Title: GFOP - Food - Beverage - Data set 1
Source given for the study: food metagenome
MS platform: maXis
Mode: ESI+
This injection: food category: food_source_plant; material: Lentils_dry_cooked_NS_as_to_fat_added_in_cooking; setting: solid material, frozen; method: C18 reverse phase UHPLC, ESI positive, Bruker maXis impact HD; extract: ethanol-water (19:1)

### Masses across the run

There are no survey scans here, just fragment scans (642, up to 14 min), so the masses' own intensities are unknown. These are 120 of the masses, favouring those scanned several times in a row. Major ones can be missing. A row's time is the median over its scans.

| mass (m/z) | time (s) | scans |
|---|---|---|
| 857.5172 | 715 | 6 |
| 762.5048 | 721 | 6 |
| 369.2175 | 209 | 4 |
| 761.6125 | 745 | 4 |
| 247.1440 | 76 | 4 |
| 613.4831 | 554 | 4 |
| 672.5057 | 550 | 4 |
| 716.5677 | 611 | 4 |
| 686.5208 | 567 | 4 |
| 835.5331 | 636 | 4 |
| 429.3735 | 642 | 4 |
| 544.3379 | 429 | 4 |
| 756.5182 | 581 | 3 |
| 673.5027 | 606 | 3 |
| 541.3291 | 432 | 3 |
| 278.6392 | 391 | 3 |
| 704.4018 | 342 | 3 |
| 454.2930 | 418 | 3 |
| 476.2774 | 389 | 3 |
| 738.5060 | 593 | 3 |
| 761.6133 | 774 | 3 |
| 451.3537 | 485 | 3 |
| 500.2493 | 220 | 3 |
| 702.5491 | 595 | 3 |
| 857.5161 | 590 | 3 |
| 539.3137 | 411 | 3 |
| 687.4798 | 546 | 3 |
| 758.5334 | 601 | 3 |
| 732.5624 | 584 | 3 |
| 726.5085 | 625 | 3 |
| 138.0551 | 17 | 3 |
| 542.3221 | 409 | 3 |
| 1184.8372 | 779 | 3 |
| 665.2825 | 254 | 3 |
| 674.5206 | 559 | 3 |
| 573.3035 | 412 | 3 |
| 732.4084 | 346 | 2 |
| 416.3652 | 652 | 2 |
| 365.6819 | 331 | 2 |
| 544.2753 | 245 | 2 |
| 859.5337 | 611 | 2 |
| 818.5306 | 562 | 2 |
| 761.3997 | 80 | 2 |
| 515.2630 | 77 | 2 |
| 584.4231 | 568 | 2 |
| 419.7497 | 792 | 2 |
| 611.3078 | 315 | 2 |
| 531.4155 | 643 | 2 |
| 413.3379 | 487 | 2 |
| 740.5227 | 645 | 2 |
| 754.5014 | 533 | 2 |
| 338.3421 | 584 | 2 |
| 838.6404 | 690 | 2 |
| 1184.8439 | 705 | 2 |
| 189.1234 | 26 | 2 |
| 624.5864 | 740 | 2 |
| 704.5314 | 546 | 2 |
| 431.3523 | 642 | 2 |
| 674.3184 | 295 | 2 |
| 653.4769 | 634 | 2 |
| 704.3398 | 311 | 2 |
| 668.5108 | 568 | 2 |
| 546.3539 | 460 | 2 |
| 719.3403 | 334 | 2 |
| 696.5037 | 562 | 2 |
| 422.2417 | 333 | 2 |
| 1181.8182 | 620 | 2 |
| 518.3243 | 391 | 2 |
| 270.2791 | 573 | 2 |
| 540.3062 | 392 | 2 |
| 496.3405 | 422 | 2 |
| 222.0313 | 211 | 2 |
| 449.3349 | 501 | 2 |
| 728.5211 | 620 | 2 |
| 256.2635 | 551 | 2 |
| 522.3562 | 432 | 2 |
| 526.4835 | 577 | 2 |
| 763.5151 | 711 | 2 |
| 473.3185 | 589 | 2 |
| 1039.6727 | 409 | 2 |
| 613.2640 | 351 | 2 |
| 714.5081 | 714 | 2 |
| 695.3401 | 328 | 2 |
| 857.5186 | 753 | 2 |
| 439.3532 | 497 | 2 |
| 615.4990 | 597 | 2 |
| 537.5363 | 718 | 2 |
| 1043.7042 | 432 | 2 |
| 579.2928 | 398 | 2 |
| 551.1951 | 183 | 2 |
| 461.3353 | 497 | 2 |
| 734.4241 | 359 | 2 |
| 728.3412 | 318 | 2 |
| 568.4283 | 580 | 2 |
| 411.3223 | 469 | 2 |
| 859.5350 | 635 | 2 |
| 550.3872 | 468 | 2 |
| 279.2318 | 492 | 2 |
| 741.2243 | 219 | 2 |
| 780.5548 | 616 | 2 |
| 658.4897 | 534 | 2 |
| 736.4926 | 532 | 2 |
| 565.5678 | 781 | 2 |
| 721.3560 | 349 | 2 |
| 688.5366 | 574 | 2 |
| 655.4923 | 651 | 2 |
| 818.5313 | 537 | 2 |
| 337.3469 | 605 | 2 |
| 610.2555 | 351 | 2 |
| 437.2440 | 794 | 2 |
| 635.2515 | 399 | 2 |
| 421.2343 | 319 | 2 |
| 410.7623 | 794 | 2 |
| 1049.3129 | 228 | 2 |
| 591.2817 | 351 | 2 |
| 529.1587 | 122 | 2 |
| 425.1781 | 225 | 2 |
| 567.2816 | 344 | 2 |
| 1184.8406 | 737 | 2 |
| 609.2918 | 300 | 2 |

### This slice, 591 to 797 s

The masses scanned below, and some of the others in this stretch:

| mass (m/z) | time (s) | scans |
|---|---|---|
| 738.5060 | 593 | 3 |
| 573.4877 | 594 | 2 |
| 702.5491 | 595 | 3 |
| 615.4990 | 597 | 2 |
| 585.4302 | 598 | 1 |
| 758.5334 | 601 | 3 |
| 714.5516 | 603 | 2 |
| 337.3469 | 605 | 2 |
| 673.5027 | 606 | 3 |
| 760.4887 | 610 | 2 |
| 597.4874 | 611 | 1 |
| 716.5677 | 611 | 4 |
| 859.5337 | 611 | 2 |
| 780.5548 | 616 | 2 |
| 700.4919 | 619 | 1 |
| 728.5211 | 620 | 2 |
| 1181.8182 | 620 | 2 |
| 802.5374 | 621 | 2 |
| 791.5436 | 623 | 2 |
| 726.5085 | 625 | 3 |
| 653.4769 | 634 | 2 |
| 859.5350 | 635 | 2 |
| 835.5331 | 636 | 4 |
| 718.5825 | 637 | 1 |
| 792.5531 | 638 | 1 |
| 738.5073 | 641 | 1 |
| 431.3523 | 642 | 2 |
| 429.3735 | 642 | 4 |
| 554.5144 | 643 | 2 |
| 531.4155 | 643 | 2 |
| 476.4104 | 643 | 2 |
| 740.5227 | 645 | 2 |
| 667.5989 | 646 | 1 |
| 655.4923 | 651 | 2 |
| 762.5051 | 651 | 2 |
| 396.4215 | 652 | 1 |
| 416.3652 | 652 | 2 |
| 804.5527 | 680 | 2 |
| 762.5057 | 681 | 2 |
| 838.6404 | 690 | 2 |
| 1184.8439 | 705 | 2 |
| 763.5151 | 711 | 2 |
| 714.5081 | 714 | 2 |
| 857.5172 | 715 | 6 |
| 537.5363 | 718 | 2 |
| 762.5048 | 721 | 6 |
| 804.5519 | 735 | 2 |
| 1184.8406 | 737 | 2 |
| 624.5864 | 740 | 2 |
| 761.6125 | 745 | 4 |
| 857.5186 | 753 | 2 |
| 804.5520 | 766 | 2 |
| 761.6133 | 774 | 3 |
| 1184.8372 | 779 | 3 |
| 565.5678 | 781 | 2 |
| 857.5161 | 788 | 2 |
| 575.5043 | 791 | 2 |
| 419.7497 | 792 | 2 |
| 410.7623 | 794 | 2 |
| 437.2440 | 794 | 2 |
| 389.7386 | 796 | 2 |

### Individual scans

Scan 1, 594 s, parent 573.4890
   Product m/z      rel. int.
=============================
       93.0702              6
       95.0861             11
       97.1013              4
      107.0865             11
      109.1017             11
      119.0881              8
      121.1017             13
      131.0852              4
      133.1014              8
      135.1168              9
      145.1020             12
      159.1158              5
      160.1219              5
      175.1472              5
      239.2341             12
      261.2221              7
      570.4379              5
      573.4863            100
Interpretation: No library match. No formula scored well. Low-mass fragments fit 145.1020 C11H13+, 135.1168 C10H15+, 133.1014 C10H13+, 121.1017 C9H13+, 109.1017 C8H13+, 107.0865 C8H11+, 97.1013 C7H13+, 95.0861 C7H11+, 93.0702 C7H9+.

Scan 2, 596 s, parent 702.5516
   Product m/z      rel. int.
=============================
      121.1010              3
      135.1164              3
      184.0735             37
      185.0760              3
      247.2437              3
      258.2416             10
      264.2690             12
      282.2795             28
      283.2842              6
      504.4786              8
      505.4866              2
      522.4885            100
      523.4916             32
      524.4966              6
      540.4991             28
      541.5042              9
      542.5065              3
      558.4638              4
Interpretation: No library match. No formula scored well. Losses from the precursor: C6H10O5 to 540.4991, C6H12O6 to 522.4885.

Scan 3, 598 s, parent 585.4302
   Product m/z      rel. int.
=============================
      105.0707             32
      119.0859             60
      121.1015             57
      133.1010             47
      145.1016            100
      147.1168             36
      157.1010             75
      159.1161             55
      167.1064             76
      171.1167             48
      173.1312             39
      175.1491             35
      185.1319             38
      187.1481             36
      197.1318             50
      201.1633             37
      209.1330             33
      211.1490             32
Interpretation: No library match. No formula scored well. Low-mass fragments fit 147.1168 C11H15+, 145.1016 C11H13+, 133.1010 C10H13+, 121.1015 C9H13+, 119.0859 C9H11+, 105.0707 C8H9+.

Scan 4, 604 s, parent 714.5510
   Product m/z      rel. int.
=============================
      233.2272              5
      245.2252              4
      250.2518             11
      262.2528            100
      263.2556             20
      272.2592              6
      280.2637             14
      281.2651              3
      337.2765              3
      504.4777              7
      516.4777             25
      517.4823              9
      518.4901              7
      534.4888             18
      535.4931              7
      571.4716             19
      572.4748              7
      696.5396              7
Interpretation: Tentatively the lipid HexCer 34:2;O3 (C40H75NO9, [M+H]+).
Assigned peaks:
  233.2272 C17H29+
  262.2528 C18H32N+
  272.2592 C16H34NO2+
  280.2637 C18H34NO+
  504.4777 C33H62NO2+
  534.4888 C34H64NO3+ (C6H12O6 lost)

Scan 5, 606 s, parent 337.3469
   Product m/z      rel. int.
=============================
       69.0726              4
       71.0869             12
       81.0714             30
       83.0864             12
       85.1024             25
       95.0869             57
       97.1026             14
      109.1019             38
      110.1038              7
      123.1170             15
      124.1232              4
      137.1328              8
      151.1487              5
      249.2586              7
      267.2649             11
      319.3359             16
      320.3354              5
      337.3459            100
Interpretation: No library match. No formula scored well. Low-mass fragments fit 151.1487 C11H19+, 137.1328 C10H17+, 123.1170 C9H15+, 109.1019 C8H13+, 83.0864 C6H11+.

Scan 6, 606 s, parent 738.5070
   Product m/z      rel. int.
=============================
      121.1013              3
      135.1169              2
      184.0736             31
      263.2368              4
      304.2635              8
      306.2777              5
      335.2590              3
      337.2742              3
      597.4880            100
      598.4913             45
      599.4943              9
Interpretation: The ion is C41H73NO8P+.

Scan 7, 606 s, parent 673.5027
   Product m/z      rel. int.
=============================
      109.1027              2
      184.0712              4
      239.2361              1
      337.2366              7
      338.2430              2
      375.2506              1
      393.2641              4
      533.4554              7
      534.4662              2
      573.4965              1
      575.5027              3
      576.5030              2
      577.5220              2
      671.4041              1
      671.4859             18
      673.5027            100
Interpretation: Best ion formula, uncertain: C39H70NaO7+.
Assigned peaks:
  337.2366 C18H34NaO4+
  375.2506 C21H36NaO4+
  533.4554 C32H62NaO4+ (C7H8O3 lost)
  575.5027 C35H68NaO4+ (C4H2O3 lost)
  577.5220 C37H69O4+ (C2HNaO3 lost)
  673.5027 C39H70NaO7+ (precursor)

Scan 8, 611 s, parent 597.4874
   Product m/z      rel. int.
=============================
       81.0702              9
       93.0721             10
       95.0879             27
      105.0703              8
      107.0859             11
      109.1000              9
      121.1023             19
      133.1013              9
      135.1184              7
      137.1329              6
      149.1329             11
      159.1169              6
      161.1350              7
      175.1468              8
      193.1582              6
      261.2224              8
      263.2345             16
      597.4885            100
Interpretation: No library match. No formula scored well. Low-mass fragments fit 159.1169 C12H15+, 149.1329 C11H17+, 137.1329 C10H17+, 133.1013 C10H13+, 121.1023 C9H13+, 107.0859 C8H11+, 105.0703 C8H9+, 81.0702 C6H9+.

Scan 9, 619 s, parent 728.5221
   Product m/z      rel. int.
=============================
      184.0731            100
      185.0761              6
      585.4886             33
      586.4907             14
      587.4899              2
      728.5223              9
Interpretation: phosphatidylcholine; PC 32:3; C40H74NO8P; [M+H]+. Sum composition; the individual chains are not resolved.
Assigned peaks:
  585.4886 C38H65O4+
  728.5223 C40H75NO8P+ (precursor)

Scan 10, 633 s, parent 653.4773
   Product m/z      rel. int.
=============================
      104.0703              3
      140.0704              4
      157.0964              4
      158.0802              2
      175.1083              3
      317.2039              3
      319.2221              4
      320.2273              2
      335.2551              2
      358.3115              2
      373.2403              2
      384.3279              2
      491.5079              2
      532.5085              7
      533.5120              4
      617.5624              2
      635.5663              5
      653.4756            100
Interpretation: Best ion formula, uncertain: C39H66NaO6+. This scan alone may not settle the call.

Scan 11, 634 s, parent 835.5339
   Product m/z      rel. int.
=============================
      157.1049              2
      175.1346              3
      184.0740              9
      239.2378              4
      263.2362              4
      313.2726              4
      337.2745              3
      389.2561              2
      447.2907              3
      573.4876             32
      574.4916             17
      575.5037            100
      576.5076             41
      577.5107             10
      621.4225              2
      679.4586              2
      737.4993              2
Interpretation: Tentatively the lipid PI 34:2 (C43H79O13P, [M+H]+).
Assigned peaks:
  239.2378 C16H31O+
  573.4876 C37H65O4+
  575.5037 C37H67O4+

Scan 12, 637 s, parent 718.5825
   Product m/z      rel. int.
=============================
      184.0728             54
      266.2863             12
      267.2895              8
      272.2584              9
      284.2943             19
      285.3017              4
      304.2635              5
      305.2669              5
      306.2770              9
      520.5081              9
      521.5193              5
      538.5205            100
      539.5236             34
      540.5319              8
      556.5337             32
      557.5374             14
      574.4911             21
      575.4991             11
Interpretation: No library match. No formula scored well. Losses from the precursor: C6H10O5 to 556.5337, C6H12O6 to 538.5205.

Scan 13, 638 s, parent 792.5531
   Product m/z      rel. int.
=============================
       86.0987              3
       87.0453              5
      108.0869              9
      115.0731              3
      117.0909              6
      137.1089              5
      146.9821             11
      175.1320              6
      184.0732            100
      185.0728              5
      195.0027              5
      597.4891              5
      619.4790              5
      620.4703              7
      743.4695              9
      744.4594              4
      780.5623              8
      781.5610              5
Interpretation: Best ion formula, uncertain: C45H79NO8P+.
Assigned peaks:
  87.0453 C4H7O2+
  117.0909 C6H13O2+
  184.0732 C5H15NO4P+
  620.4703 C33H67NO7P+ (C12H12O lost)

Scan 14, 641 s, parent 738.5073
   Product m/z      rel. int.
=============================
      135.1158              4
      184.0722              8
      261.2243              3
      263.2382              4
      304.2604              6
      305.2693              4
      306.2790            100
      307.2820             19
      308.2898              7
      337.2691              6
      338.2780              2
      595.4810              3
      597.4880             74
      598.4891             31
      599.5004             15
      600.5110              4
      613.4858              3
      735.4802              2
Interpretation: The ion is C41H73NO8P+.

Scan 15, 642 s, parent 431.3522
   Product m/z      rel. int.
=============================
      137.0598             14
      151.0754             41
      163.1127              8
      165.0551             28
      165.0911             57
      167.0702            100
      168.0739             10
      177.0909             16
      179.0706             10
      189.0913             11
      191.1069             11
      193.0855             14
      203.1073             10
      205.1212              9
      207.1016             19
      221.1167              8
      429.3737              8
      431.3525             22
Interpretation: Ion C28H47O3+, likely [M+H]+ of C28H46O3; structure open.
Assigned peaks:
  137.0598 C8H9O2+
  151.0754 C9H11O2+
  163.1127 C11H15O+
  165.0551 C9H9O3+
  165.0911 C10H13O2+
  167.0702 C9H11O3+
  177.0909 C11H13O2+
  179.0706 C10H11O3+
  189.0913 C12H13O2+
  191.1069 C12H15O2+
  203.1073 C13H15O2+
  207.1016 C12H15O3+
  431.3525 C28H47O3+ (precursor)
Structure candidates for C28H46O3 [M+H]+, most likely first:
  CC1=C(C)C2=C(CCC(C)(CCCC(C)CCCC(C)CCCC(C)C)O2)C(=O)C1=O 11%
  CC(=CCC1=C(O)C(C)=C(C)C(=O)C1=O)CCCC(C)CCCC(C)CCCC(C)C 6%
  Cc1c(O)cc2c(c1C)OC(C)(CCCC(C)CCCC(C)CCCC(C)C)CC2=O 5%
  Cc1c(O)cc2c(c1C=O)OC(C)(CCCC(C)CCCC(C)CCCC(C)C)CC2 3%
  something else 75%

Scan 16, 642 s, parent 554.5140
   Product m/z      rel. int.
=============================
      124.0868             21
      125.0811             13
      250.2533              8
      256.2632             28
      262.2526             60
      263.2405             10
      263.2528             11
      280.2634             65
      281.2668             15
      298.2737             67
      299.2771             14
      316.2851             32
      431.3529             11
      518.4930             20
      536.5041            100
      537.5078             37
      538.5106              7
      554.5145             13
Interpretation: The ion is C34H68NO4+. This scan alone may not settle the call.

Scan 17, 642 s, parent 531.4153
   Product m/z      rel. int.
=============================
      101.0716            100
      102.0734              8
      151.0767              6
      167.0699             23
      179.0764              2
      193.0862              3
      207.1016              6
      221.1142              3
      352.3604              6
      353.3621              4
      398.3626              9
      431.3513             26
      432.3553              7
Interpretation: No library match. No formula scored well. Low-mass fragments fit 151.0767 C9H11O2+, 101.0716 C4H9N2O+.

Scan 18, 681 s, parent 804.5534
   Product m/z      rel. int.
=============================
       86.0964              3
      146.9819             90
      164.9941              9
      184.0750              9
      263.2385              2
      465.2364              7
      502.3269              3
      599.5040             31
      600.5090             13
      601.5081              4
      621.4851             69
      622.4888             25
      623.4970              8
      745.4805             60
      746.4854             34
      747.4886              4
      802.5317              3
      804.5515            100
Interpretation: Ion C44H80NNaO8P+, likely [M+Na]+ of C44H80NO8P; structure open.
Assigned peaks:
  146.9819 C2H5NaO4P+
  745.4805 C41H71NaO8P+ (C3H9N lost)
  746.4854 C41H72NaO8P+•
  804.5515 C44H80NNaO8P+ (precursor)

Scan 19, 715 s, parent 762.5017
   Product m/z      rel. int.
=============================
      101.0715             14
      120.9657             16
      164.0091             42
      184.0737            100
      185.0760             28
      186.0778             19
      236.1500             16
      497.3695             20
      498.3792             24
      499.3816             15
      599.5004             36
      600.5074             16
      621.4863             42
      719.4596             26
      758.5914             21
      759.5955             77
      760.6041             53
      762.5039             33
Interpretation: The ion is C41H74NNaO8P+.

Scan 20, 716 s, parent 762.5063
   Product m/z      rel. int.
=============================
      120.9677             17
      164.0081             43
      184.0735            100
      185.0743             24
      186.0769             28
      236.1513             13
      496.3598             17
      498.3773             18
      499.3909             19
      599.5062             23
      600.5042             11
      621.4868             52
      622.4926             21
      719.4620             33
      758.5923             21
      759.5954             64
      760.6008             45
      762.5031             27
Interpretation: The ion is C41H74NNaO8P+.
Assigned peaks:
  164.0081 C2H8NNaO4P+
  236.1513 C10H22NO5+
  621.4868 C39H66NaO4+ (C2H8NO4P lost)
  719.4620 C39H69NaO8P+ (C2H5N lost)
  762.5031 C41H74NNaO8P+ (precursor)

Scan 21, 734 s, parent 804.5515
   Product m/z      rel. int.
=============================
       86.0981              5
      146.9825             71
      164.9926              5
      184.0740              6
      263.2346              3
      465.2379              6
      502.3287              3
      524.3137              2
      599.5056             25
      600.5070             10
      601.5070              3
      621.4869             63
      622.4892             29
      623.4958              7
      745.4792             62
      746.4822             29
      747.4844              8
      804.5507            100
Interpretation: The ion is C44H80NNaO8P+. Class: Glycerophospholipids.
Assigned peaks:
  146.9825 C2H5NaO4P+
  164.9926 C2H7NaO5P+
  502.3287 C24H50NNaO6P+
  745.4792 C41H71NaO8P+ (C3H9N lost)
  804.5507 C44H80NNaO8P+ (precursor)

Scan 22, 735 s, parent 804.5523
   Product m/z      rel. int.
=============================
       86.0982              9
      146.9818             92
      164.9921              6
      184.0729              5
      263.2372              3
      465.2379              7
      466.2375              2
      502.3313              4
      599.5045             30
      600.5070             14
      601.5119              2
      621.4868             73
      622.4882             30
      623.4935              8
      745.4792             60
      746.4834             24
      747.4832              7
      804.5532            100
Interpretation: The ion is C44H80NNaO8P+. Class: Glycerophospholipids.
Assigned peaks:
  146.9818 C2H5NaO4P+
  164.9921 C2H7NaO5P+
  745.4792 C41H71NaO8P+ (C3H9N lost)
  804.5532 C44H80NNaO8P+ (precursor)

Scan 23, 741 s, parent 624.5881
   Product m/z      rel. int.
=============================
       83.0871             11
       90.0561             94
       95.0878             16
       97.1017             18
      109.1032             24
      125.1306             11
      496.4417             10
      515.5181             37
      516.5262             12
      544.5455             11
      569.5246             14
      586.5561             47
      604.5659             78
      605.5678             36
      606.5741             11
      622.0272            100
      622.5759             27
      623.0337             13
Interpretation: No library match. No formula scored well. Low-mass fragments fit 97.1017 C7H13+, 90.0561 C3H8NO2+.

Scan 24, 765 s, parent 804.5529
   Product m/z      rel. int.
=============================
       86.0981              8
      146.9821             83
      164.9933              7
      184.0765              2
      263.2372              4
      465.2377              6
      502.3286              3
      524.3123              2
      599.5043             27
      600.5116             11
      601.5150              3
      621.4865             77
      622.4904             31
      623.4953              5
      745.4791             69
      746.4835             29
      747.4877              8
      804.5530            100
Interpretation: The ion is C44H80NNaO8P+.
Assigned peaks:
  146.9821 C2H5NaO4P+
  164.9933 C2H7NaO5P+
  263.2372 C18H31O+
  745.4791 C41H71NaO8P+ (C3H9N lost)
  804.5530 C44H80NNaO8P+ (precursor)

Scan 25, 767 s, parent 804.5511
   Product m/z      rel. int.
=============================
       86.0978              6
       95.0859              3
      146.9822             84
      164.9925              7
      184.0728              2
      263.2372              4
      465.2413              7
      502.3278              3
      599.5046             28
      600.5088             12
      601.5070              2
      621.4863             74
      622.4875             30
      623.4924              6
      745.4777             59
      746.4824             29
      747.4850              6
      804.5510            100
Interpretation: The ion is C44H80NNaO8P+.
Assigned peaks:
  86.0978 C5H12N+
  146.9822 C2H5NaO4P+
  164.9925 C2H7NaO5P+
  263.2372 C18H31O+
  745.4777 C41H71NaO8P+ (C3H9N lost)
  804.5510 C44H80NNaO8P+ (precursor)

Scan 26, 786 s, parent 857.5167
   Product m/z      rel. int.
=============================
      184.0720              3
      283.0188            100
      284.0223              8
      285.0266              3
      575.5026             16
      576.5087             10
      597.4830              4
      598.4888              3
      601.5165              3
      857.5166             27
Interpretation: Ion C43H79NaO13P+, likely [M+Na]+ of C43H79O13P; structure open.
Assigned peaks:
  283.0188 C6H13NaO9P+
  575.5026 C35H68NaO4+
  857.5166 C43H79NaO13P+ (precursor)

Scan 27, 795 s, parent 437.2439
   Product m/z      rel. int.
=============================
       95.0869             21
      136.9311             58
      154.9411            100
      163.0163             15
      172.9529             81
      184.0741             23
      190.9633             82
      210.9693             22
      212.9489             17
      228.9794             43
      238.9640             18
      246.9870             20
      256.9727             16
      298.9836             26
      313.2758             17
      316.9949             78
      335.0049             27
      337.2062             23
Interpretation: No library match. No formula scored well.

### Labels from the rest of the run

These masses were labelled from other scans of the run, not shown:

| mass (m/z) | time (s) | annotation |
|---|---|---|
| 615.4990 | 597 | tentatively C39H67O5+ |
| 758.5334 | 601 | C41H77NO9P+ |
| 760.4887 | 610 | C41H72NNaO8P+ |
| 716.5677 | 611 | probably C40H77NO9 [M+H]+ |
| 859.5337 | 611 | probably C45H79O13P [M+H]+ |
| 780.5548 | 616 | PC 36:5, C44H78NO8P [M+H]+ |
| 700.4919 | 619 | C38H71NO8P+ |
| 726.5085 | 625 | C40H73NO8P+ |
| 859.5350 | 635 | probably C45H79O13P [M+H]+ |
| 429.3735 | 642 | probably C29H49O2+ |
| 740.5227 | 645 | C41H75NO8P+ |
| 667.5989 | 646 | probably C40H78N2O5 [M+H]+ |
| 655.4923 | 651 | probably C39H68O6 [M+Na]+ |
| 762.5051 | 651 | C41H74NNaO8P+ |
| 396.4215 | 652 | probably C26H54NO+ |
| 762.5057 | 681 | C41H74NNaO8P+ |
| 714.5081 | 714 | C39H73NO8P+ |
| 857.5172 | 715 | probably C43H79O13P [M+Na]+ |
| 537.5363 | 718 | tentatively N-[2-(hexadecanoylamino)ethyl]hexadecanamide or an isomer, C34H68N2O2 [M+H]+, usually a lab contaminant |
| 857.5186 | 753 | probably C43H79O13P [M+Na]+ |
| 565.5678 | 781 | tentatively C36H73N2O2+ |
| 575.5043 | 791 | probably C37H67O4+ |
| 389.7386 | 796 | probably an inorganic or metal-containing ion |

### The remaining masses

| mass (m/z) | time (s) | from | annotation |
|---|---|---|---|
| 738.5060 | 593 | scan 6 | probably C41H73NO8P+ |
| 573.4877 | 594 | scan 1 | unassigned |
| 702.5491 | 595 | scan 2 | unassigned |
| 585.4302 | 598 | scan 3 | unassigned |
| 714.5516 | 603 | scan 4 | tentatively HexCer 34:2;O3, C40H75NO9 [M+H]+ |
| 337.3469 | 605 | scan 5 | unassigned |
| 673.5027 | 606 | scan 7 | tentatively C39H70NaO7+ |
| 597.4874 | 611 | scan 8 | unassigned |
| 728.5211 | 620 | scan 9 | PC 32:3, C40H74NO8P [M+H]+ |
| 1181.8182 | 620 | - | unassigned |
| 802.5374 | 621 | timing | probably [M+Na]+ of the molecule that gives 780.5548 (PC 36:5) |
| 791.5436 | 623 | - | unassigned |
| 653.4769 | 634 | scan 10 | tentatively C39H66NaO6+ |
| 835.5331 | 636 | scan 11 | tentatively PI 34:2, C43H79O13P [M+H]+ |
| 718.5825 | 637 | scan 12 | unassigned |
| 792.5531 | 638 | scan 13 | tentatively C45H79NO8P+ |
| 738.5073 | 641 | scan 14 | probably C41H73NO8P+ |
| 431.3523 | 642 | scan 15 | probably C28H46O3 [M+H]+ |
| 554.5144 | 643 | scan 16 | probably C34H68NO4+ |
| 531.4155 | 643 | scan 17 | unassigned |
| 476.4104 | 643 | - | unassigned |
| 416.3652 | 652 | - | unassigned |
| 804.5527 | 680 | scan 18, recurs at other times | probably C44H80NO8P [M+Na]+ (perhaps background, or a peak's tail) |
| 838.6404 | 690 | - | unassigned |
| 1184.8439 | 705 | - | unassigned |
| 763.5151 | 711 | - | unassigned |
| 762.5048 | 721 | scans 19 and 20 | probably C41H74NNaO8P+ |
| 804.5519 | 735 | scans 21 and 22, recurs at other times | C44H80NNaO8P+ (perhaps background, or a peak's tail) |
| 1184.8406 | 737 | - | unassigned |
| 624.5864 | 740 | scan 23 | unassigned |
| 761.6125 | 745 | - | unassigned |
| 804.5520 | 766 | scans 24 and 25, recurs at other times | C44H80NNaO8P+ (perhaps background, or a peak's tail) |
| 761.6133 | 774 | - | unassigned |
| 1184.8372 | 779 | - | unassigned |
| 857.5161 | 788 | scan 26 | probably C43H79O13P [M+Na]+ |
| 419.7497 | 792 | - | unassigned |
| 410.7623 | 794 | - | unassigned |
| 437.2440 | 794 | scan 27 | unassigned |

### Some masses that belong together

- At 616 s, 2 masses probably come from one molecule, PC 36:5 (C44H78NO8P): 780.5548 [M+H]+ and 802.5374 [M+Na]+.